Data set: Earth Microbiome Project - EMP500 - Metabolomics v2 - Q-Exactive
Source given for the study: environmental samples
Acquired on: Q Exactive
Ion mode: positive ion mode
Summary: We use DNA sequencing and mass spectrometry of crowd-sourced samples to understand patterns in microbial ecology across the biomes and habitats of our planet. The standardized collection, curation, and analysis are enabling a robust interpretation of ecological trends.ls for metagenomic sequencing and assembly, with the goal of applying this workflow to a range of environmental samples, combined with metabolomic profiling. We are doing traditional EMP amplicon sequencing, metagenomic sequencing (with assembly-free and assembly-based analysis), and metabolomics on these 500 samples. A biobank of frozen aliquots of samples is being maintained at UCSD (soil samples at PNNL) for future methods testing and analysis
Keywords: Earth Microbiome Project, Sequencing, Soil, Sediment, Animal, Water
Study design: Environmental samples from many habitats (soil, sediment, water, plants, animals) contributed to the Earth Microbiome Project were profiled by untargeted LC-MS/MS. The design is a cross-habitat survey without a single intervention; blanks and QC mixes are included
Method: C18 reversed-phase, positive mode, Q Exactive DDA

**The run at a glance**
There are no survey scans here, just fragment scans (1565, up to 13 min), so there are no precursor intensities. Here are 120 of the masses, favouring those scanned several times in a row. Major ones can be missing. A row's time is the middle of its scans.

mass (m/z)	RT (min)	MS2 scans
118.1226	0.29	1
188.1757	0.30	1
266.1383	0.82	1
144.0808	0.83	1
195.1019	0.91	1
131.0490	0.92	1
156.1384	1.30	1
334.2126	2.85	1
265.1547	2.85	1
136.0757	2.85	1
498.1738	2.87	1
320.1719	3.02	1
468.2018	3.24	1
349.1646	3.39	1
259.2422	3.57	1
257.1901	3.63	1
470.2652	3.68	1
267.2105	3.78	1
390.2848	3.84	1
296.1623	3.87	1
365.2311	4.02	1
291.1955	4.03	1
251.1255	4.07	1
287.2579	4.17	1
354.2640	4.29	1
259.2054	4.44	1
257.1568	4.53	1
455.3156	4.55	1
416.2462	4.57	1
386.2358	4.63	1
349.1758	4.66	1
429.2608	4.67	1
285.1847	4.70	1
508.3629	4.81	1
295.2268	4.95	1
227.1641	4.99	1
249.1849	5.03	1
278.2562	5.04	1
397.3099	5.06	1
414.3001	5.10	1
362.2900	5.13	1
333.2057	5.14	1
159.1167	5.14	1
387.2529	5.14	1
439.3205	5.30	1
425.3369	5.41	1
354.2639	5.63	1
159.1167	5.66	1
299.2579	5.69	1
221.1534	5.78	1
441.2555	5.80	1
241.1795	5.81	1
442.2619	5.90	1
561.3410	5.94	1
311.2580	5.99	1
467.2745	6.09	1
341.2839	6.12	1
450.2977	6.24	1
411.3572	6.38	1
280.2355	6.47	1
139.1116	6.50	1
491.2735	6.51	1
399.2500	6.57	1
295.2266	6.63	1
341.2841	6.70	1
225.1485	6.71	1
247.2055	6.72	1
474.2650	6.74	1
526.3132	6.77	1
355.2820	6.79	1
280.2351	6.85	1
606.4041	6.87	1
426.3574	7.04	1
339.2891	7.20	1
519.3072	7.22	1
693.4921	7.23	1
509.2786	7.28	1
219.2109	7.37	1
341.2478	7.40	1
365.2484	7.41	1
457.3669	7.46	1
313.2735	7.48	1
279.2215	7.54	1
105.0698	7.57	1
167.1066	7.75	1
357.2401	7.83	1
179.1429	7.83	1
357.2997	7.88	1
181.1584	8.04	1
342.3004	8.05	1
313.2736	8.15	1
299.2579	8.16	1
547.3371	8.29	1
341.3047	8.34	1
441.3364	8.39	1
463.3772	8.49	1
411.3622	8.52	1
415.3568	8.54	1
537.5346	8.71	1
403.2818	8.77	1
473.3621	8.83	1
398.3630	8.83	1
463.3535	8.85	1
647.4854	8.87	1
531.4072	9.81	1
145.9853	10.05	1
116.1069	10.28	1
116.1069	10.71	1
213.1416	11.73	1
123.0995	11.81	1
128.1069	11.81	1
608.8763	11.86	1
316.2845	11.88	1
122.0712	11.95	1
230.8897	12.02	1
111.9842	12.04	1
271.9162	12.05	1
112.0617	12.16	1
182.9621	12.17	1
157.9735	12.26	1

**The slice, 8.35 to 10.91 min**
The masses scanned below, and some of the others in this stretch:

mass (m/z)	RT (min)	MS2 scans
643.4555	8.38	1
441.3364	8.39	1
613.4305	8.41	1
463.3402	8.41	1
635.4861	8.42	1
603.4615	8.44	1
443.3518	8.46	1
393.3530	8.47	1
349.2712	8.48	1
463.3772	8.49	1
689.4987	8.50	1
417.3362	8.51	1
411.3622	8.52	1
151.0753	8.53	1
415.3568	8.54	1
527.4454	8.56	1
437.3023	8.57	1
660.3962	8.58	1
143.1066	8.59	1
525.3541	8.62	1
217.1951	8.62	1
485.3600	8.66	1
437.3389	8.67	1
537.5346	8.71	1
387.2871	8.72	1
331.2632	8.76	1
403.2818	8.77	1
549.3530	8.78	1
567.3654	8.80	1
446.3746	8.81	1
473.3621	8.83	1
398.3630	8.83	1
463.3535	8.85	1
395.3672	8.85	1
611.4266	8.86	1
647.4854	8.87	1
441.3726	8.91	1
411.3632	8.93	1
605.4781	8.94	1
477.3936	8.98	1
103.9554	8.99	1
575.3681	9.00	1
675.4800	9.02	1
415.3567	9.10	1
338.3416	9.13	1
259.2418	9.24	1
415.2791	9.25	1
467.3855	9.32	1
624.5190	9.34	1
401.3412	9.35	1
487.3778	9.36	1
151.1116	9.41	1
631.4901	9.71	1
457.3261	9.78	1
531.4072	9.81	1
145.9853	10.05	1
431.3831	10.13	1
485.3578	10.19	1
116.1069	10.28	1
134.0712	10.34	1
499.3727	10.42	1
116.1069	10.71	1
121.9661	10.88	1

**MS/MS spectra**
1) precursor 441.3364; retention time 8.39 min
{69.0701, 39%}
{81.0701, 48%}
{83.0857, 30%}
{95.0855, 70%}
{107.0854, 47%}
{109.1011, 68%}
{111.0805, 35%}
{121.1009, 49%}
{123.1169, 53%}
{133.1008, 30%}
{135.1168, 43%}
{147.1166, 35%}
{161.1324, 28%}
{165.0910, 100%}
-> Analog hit: Alpha-Boswellic acid | CC1(C)CCC2(C)CCC3(C)C(=CCC4C5(C)CCC(O)C(C)(C(=O)O)C5CCC43C)C2C1 | [M+H]+ | delta -16.0313 | -CH4. (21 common, 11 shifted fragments) So [M+H]+ of C29H44O3. The scaffold is a hypothesis.
Annotated peaks: 69.0701 C5H9+; 81.0701 C6H9+; 83.0857 C6H11+; 95.0855 C7H11+; 107.0854 C8H11+; 109.1011 C8H13+; 123.1169 C9H15+; 161.1324 C12H17+

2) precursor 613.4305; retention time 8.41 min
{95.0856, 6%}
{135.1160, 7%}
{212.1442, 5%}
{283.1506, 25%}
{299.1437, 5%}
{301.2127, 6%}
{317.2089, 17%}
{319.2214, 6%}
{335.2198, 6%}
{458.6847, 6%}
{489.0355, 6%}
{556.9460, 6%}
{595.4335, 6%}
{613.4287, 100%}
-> Tentative composition C32H62NaO9+. Another ion of the same compound would help confirm this.
Annotated peaks: 95.0856 C7H11+; 283.1506 C13H24NaO5+; 335.2198 C18H32NaO4+; 613.4287 C32H62NaO9+ (precursor)

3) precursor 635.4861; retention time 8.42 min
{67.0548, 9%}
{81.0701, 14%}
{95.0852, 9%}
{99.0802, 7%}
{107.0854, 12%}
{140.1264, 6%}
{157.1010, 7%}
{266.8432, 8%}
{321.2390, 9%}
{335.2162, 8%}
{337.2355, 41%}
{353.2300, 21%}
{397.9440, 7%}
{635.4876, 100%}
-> Tentative composition C36H68NaO7+.
Annotated peaks: 67.0548 C5H7+; 81.0701 C6H9+; 95.0852 C7H11+; 99.0802 C6H11O+; 107.0854 C8H11+; 157.1010 C12H13+; 321.2390 C18H34NaO3+; 337.2355 C18H34NaO4+; 353.2300 C18H34NaO5+; 635.4876 C36H68NaO7+ (precursor)

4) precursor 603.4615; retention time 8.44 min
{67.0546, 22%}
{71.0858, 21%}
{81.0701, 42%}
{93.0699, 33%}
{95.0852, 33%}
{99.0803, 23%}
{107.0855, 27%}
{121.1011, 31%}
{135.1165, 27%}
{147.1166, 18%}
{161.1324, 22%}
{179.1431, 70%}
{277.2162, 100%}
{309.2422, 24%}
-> Tentative composition C37H63O6+.
Annotated peaks: 67.0546 C5H7+; 71.0858 C5H11+; 81.0701 C6H9+; 93.0699 C7H9+; 95.0852 C7H11+; 99.0803 C6H11O+; 107.0855 C8H11+; 161.1324 C12H17+; 179.1431 C12H19O+; 277.2162 C18H29O2+; 309.2422 C19H33O3+

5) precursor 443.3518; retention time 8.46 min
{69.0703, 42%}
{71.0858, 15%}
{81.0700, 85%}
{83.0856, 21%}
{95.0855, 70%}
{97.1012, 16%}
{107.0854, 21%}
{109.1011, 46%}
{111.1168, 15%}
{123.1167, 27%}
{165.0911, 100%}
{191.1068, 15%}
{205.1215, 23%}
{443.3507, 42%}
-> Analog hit: ergocalciferol | C=C1CCC(O)CC1=CC=C1CCCC2(C)C1CCC2C(C)C=CC(C)C(C)C | [M+H]+ | delta +46.0055 | +CH2O2. (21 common, 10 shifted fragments) Likely C29H46O3, observed as [M+H]+. The scaffold is a hypothesis.
Annotated peaks: 69.0703 C5H9+; 71.0858 C5H11+; 81.0700 C6H9+; 83.0856 C6H11+; 95.0855 C7H11+; 97.1012 C7H13+; 107.0854 C8H11+; 109.1011 C8H13+; 123.1167 C9H15+; 165.0911 C10H13O2+; 191.1068 C12H15O2+; 205.1215 C13H17O2+; 443.3507 C29H47O3+ (precursor)

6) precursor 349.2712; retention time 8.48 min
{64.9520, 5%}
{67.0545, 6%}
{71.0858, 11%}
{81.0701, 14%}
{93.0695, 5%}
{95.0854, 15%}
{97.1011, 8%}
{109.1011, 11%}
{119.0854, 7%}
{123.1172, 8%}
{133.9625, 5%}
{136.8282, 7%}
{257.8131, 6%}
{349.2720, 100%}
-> Likely formula C20H38O3 ([M+Na]+, ion C20H38NaO3+). Another ion of the same compound would help confirm this.
Annotated peaks: 67.0545 C5H7+; 71.0858 C5H11+; 81.0701 C6H9+; 93.0695 C7H9+; 95.0854 C7H11+; 97.1011 C7H13+; 109.1011 C8H13+; 119.0854 C9H11+; 123.1172 C9H15+; 349.2720 C20H38NaO3+ (precursor)

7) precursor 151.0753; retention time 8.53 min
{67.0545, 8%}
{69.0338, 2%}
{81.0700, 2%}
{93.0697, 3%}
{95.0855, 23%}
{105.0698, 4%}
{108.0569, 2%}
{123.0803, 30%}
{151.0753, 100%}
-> Level 3: related to the [M+H]+ ion of 4-Methylcatechol, Cc1ccc(O)c(O)c1, with +C2H2 (+26.0157 Da). (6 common, 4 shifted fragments) So [M+H]+ of C9H10O2. Likely change: C2H2 more (two carbons and a double bond).
Annotated peaks: 67.0545 C5H7+ (loss of C4H4O2); 69.0338 C4H5O+ (loss of C5H6O); 81.0700 C6H9+ (loss of C3H2O2); 93.0697 C7H9+ (loss of C2H2O2); 95.0855 C7H11+ (loss of C2O2); 105.0698 C8H9+ (loss of CH2O2); 123.0803 C8H11O+ (loss of CO); 151.0753 C9H11O2+ (precursor)

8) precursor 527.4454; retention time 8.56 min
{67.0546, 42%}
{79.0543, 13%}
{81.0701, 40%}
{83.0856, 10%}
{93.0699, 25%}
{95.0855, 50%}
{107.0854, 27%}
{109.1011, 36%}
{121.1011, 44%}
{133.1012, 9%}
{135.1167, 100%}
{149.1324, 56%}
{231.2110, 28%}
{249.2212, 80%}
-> Tentative composition C35H59O3+.
Annotated peaks: 67.0546 C5H7+; 79.0543 C6H7+; 81.0701 C6H9+; 83.0856 C6H11+; 93.0699 C7H9+; 95.0855 C7H11+; 107.0854 C8H11+; 109.1011 C8H13+; 149.1324 C11H17+; 231.2110 C17H27+; 249.2212 C17H29O+

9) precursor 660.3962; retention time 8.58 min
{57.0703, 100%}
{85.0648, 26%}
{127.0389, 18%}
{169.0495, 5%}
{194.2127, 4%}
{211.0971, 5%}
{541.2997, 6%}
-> Fragments with one fitting formula: 169.0495 C8H9O4+, 127.0389 C6H7O3+, 85.0648 C5H9O+, 57.0703 C4H9+. No formula scored well. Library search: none.

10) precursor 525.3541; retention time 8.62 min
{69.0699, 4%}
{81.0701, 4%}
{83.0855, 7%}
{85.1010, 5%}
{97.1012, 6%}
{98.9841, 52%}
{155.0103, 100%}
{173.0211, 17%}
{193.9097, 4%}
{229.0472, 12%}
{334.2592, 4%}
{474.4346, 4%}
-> A weak lead: LPG O-20:1, C26H53O8P, [M+H]+.
Annotated peaks: 69.0699 C5H9+; 81.0701 C6H9+; 83.0855 C6H11+; 85.1010 C6H13+; 97.1012 C7H13+; 98.9841 H4O4P+; 155.0103 C3H8O5P+; 173.0211 C3H10O6P+; 229.0472 C6H14O7P+

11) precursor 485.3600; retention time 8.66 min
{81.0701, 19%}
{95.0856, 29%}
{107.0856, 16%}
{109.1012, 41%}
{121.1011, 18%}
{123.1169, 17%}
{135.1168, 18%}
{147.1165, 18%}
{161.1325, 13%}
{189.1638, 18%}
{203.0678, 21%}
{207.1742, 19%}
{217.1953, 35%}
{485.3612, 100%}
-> Tentative composition C29H50NaO4+.
Annotated peaks: 81.0701 C6H9+; 95.0856 C7H11+; 107.0856 C8H11+; 109.1012 C8H13+; 123.1169 C9H15+; 161.1325 C12H17+; 189.1638 C14H21+; 203.0678 C10H12NaO3+; 207.1742 C14H23O+; 217.1953 C16H25+; 485.3612 C29H50NaO4+ (precursor)

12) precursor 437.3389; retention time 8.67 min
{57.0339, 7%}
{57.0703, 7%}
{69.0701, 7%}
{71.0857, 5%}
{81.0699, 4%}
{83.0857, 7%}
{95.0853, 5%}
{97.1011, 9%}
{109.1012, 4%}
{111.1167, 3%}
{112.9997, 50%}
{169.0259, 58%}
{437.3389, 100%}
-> The ion is C28H46NaO2+. Another ion of the same compound would help confirm this.
Annotated peaks: 57.0339 C3H5O+; 57.0703 C4H9+; 69.0701 C5H9+; 71.0857 C5H11+; 81.0699 C6H9+; 83.0857 C6H11+; 95.0853 C7H11+; 97.1011 C7H13+; 109.1012 C8H13+; 111.1167 C8H15+; 169.0259 C9H6NaO2+; 437.3389 C28H46NaO2+ (precursor)

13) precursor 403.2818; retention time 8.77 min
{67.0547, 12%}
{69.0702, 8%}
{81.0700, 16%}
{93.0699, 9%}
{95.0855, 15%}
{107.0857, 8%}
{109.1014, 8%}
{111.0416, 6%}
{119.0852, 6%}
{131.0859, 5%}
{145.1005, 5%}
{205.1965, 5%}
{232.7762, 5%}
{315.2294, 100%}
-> Likely formula C23H40O4 ([M+Na]+, ion C23H40NaO4+).
Annotated peaks: 67.0547 C5H7+; 69.0702 C5H9+; 81.0700 C6H9+; 93.0699 C7H9+; 95.0855 C7H11+; 107.0857 C8H11+; 109.1014 C8H13+; 111.0416 C4H8NaO2+; 119.0852 C9H11+; 131.0859 C10H11+; 145.1005 C11H13+; 315.2294 C19H32NaO2+ (loss of C4H8O2)

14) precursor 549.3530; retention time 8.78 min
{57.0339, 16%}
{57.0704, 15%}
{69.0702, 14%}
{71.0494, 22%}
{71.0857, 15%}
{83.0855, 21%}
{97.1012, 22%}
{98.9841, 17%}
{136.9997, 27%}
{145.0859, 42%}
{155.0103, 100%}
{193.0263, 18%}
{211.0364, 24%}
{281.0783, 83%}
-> Tentative composition C28H54O8P+. Another ion of the same compound would help confirm this.
Annotated peaks: 57.0339 C3H5O+; 57.0704 C4H9+; 69.0702 C5H9+; 71.0494 C4H7O+; 71.0857 C5H11+; 83.0855 C6H11+; 97.1012 C7H13+; 98.9841 H4O4P+; 136.9997 C3H6O4P+; 145.0859 C7H13O3+; 155.0103 C3H8O5P+; 193.0263 C6H10O5P+; 211.0364 C6H12O6P+; 281.0783 C10H18O7P+

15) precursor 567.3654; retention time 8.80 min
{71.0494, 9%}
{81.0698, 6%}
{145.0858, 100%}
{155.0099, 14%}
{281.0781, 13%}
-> Tentative composition C28H56O9P+.
Annotated peaks: 71.0494 C4H7O+; 81.0698 C6H9+; 145.0858 C7H13O3+; 155.0099 C3H8O5P+; 281.0781 C10H18O7P+

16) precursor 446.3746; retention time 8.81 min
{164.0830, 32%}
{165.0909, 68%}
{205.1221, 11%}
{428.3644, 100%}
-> Precursor loses H2O to 428.3644. Candidate ion formulas, none certain: C27H48N3O2+ 0.19. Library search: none.

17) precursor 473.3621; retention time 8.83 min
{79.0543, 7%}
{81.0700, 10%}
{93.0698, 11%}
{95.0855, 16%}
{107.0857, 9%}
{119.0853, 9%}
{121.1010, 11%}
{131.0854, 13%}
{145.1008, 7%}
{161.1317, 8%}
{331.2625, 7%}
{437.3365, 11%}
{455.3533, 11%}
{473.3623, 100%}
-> The ion is C30H49O4+.
Annotated peaks: 79.0543 C6H7+; 81.0700 C6H9+; 93.0698 C7H9+; 95.0855 C7H11+; 107.0857 C8H11+; 119.0853 C9H11+; 131.0854 C10H11+; 145.1008 C11H13+; 161.1317 C12H17+; 331.2625 C22H35O2+; 473.3623 C30H49O4+ (precursor)

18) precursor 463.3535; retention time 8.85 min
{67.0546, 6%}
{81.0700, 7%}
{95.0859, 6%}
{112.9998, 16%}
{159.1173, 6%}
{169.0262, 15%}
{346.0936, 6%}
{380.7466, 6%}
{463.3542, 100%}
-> Likely formula C30H48O2 ([M+Na]+, ion C30H48NaO2+). A better scan would help confirm this.
Annotated peaks: 67.0546 C5H7+; 81.0700 C6H9+; 95.0859 C7H11+; 159.1173 C12H15+; 169.0262 C9H6NaO2+; 463.3542 C30H48NaO2+ (precursor)

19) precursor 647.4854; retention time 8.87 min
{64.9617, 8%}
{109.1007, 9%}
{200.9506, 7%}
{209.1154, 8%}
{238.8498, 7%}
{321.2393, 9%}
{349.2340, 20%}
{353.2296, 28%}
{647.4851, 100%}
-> Tentative composition C37H68NaO7+. Another ion of the same compound would help confirm this.
Annotated peaks: 109.1007 C8H13+; 209.1154 C10H18NaO3+; 321.2393 C18H34NaO3+; 349.2340 C19H34NaO4+; 353.2296 C18H34NaO5+; 647.4851 C37H68NaO7+ (precursor)

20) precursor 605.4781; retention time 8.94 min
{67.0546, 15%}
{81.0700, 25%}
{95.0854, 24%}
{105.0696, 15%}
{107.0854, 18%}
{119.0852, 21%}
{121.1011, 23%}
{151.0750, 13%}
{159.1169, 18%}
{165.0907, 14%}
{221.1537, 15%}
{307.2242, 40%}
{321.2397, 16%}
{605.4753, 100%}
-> Tentative composition C37H65O6+. A better scan would help confirm this.
Possible structures (probability): CCCCCCCCCCCCC(O)C1CCC(C2CCC(CC=CCCCCCCC(O)CC3=CC(C)OC3=O)O2)O1 as [M+H]+: 0.05; gigantetronenin, CCCCCCCCCCCCC=CCCC(O)C(O)CCC(O)C1CCC(CCCCCC(O)CC2=CC(C)OC2=O)O1 as [M+H-H2O]+: 0.04; CCCCCCCCCCC(O)C1CCC(C2CCC(C(O)CCCCCCCCCC=CCC3=CC(C)OC3=O)O2)O1 as [M+H]+: 0.04; Chamuvarinin, CCCCCCC1CCCC(C2CCC(C3CCC(C(O)CCCCCCCCCCCCC4=CC(C)OC4=O)O3)O2)O1 as [M+H]+: 0.03; none of these: 0.84
Annotated peaks: 67.0546 C5H7+; 81.0700 C6H9+; 95.0854 C7H11+; 105.0696 C8H9+; 107.0854 C8H11+; 119.0852 C9H11+; 151.0750 C9H11O2+; 159.1169 C12H15+; 165.0907 C10H13O2+; 221.1537 C14H21O2+; 605.4753 C37H65O6+ (precursor)

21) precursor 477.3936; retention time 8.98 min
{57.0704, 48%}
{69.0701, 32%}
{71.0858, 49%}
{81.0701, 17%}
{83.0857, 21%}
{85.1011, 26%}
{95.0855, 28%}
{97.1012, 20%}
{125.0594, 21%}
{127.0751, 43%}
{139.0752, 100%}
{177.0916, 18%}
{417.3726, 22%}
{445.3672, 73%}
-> The ion is C30H53O4+.
Annotated peaks: 57.0704 C4H9+; 69.0701 C5H9+; 71.0858 C5H11+; 81.0701 C6H9+; 83.0857 C6H11+; 85.1011 C6H13+; 95.0855 C7H11+; 97.1012 C7H13+; 125.0594 C7H9O2+; 127.0751 C7H11O2+; 139.0752 C8H11O2+; 177.0916 C11H13O2+; 417.3726 C28H49O2+ (loss of C2H4O2); 445.3672 C29H49O3+ (loss of CH4O)

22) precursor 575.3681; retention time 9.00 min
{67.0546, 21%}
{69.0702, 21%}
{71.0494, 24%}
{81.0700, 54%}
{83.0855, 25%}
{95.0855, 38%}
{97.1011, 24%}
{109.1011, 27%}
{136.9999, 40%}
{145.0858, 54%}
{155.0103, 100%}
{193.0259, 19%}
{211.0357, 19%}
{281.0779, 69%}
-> Fragments with one fitting formula: 145.0858 C7H13O3+, 109.1011 C8H13+, 97.1011 C7H13+, 95.0855 C7H11+, 83.0855 C6H11+, 81.0700 C6H9+, 71.0494 C4H7O+, 69.0702 C5H9+, 67.0546 C5H7+. No formula scored well. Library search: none.

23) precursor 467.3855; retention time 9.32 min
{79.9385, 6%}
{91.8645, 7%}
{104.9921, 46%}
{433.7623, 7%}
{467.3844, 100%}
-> Tentative composition C30H52NaO2+.

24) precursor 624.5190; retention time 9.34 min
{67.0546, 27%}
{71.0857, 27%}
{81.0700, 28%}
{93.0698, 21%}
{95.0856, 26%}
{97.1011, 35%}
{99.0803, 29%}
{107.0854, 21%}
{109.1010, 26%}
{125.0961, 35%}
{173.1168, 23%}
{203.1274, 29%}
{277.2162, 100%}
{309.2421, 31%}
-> Likely formula C37H66O6 ([M+NH4]+, ion C37H70NO6+).
Annotated peaks: 67.0546 C5H7+; 71.0857 C5H11+; 81.0700 C6H9+; 93.0698 C7H9+; 95.0856 C7H11+; 97.1011 C7H13+; 99.0803 C6H11O+; 107.0854 C8H11+; 109.1010 C8H13+; 125.0961 C8H13O+; 173.1168 C9H17O3+; 203.1274 C10H19O4+; 277.2162 C18H29O2+; 309.2421 C19H33O3+

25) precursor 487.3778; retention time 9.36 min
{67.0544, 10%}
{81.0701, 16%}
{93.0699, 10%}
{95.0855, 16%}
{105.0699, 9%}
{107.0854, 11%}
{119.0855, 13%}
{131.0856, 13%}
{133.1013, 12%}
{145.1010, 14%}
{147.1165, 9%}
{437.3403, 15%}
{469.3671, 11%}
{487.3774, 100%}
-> The ion is C31H51O4+.
Annotated peaks: 67.0544 C5H7+; 81.0701 C6H9+; 93.0699 C7H9+; 95.0855 C7H11+; 105.0699 C8H9+; 107.0854 C8H11+; 119.0855 C9H11+; 131.0856 C10H11+; 145.1010 C11H13+; 437.3403 C30H45O2+; 469.3671 C31H49O3+ (loss of H2O); 487.3774 C31H51O4+ (precursor)

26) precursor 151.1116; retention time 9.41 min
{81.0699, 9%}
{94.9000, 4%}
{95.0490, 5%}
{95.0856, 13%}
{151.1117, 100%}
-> The ion is C10H15O+.
Possible structures for C10H14O [M+H]+ (probability): 4-tert-Butylphenol, CC(C)(C)c1ccc(O)cc1: 0.13; none of these: 0.87
Annotated peaks: 81.0699 C6H9+ (loss of C4H6O); 95.0490 C6H7O+ (loss of C4H8); 95.0856 C7H11+ (loss of C3H4O); 151.1117 C10H15O+ (precursor)

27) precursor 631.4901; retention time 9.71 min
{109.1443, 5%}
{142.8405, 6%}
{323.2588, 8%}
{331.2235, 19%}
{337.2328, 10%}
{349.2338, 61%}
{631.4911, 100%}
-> Tentative composition C37H68NaO6+.
Annotated peaks: 323.2588 C20H35O3+; 331.2235 C19H32NaO3+; 349.2338 C19H34NaO4+; 631.4911 C37H68NaO6+ (precursor)

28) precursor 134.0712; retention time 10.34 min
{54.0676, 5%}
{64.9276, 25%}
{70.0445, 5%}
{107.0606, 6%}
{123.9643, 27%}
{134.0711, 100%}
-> Tentative composition C7H8N3+.

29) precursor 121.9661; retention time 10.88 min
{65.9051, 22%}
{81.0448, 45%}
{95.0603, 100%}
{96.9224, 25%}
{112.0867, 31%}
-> No formula scored well. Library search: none.

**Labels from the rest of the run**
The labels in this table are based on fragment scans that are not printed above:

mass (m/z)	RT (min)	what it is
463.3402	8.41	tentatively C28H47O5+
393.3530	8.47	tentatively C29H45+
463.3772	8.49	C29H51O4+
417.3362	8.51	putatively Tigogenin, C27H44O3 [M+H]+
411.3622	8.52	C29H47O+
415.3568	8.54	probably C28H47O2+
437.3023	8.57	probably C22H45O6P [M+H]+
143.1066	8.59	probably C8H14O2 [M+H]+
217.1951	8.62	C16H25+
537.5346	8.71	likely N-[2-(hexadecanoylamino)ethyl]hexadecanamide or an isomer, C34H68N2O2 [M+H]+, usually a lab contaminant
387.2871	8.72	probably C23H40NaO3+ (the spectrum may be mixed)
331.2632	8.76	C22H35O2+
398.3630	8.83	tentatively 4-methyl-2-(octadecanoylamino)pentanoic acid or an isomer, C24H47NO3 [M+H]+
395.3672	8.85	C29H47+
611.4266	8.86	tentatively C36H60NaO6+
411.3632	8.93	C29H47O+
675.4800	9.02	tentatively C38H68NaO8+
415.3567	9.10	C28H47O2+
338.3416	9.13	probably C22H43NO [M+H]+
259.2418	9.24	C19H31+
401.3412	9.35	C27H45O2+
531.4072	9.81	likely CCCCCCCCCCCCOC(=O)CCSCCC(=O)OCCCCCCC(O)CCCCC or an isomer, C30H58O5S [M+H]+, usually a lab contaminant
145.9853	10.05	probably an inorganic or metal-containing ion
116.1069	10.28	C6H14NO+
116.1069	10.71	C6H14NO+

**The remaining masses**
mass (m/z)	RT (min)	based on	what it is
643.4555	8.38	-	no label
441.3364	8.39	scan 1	probably C29H44O3 [M+H]+
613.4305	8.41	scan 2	tentatively C32H62NaO9+
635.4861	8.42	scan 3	tentatively C36H68NaO7+
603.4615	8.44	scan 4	tentatively C37H63O6+
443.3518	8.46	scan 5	probably C29H46O3 [M+H]+
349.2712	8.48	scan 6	probably C20H38O3 [M+Na]+
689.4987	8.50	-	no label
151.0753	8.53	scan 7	probably C9H10O2 [M+H]+
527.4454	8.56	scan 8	tentatively C35H59O3+
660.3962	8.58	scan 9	no label
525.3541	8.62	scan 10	tentatively LPG O-20:1, C26H53O8P [M+H]+
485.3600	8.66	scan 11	tentatively C29H50NaO4+
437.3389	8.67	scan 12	probably C28H46NaO2+
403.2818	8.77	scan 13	probably C23H40O4 [M+Na]+
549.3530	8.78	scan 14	tentatively C28H54O8P+
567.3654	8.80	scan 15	tentatively C28H56O9P+
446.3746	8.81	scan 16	no label
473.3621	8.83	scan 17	C30H49O4+
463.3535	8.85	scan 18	probably C30H48O2 [M+Na]+
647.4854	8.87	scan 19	tentatively C37H68NaO7+
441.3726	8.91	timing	probably [M+H]+ of the molecule that gives 463.3535 (C30H48O2)
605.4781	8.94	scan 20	tentatively C37H65O6+
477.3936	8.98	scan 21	C30H53O4+
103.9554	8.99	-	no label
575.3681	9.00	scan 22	no label
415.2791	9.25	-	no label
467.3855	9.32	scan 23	tentatively C30H52NaO2+
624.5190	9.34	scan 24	probably C37H66O6 [M+NH4]+
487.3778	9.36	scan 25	C31H51O4+
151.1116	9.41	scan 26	C10H15O+
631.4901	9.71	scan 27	tentatively C37H68NaO6+
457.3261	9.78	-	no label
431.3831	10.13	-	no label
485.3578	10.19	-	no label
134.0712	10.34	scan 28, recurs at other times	tentatively C7H8N3+ (perhaps background, or a peak's tail)
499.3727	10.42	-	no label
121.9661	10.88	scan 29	no label

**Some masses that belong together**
- At 8.85 min, 2 masses probably come from one molecule, C30H48O2: 463.3535 [M+Na]+ and 441.3726 [M+H]+.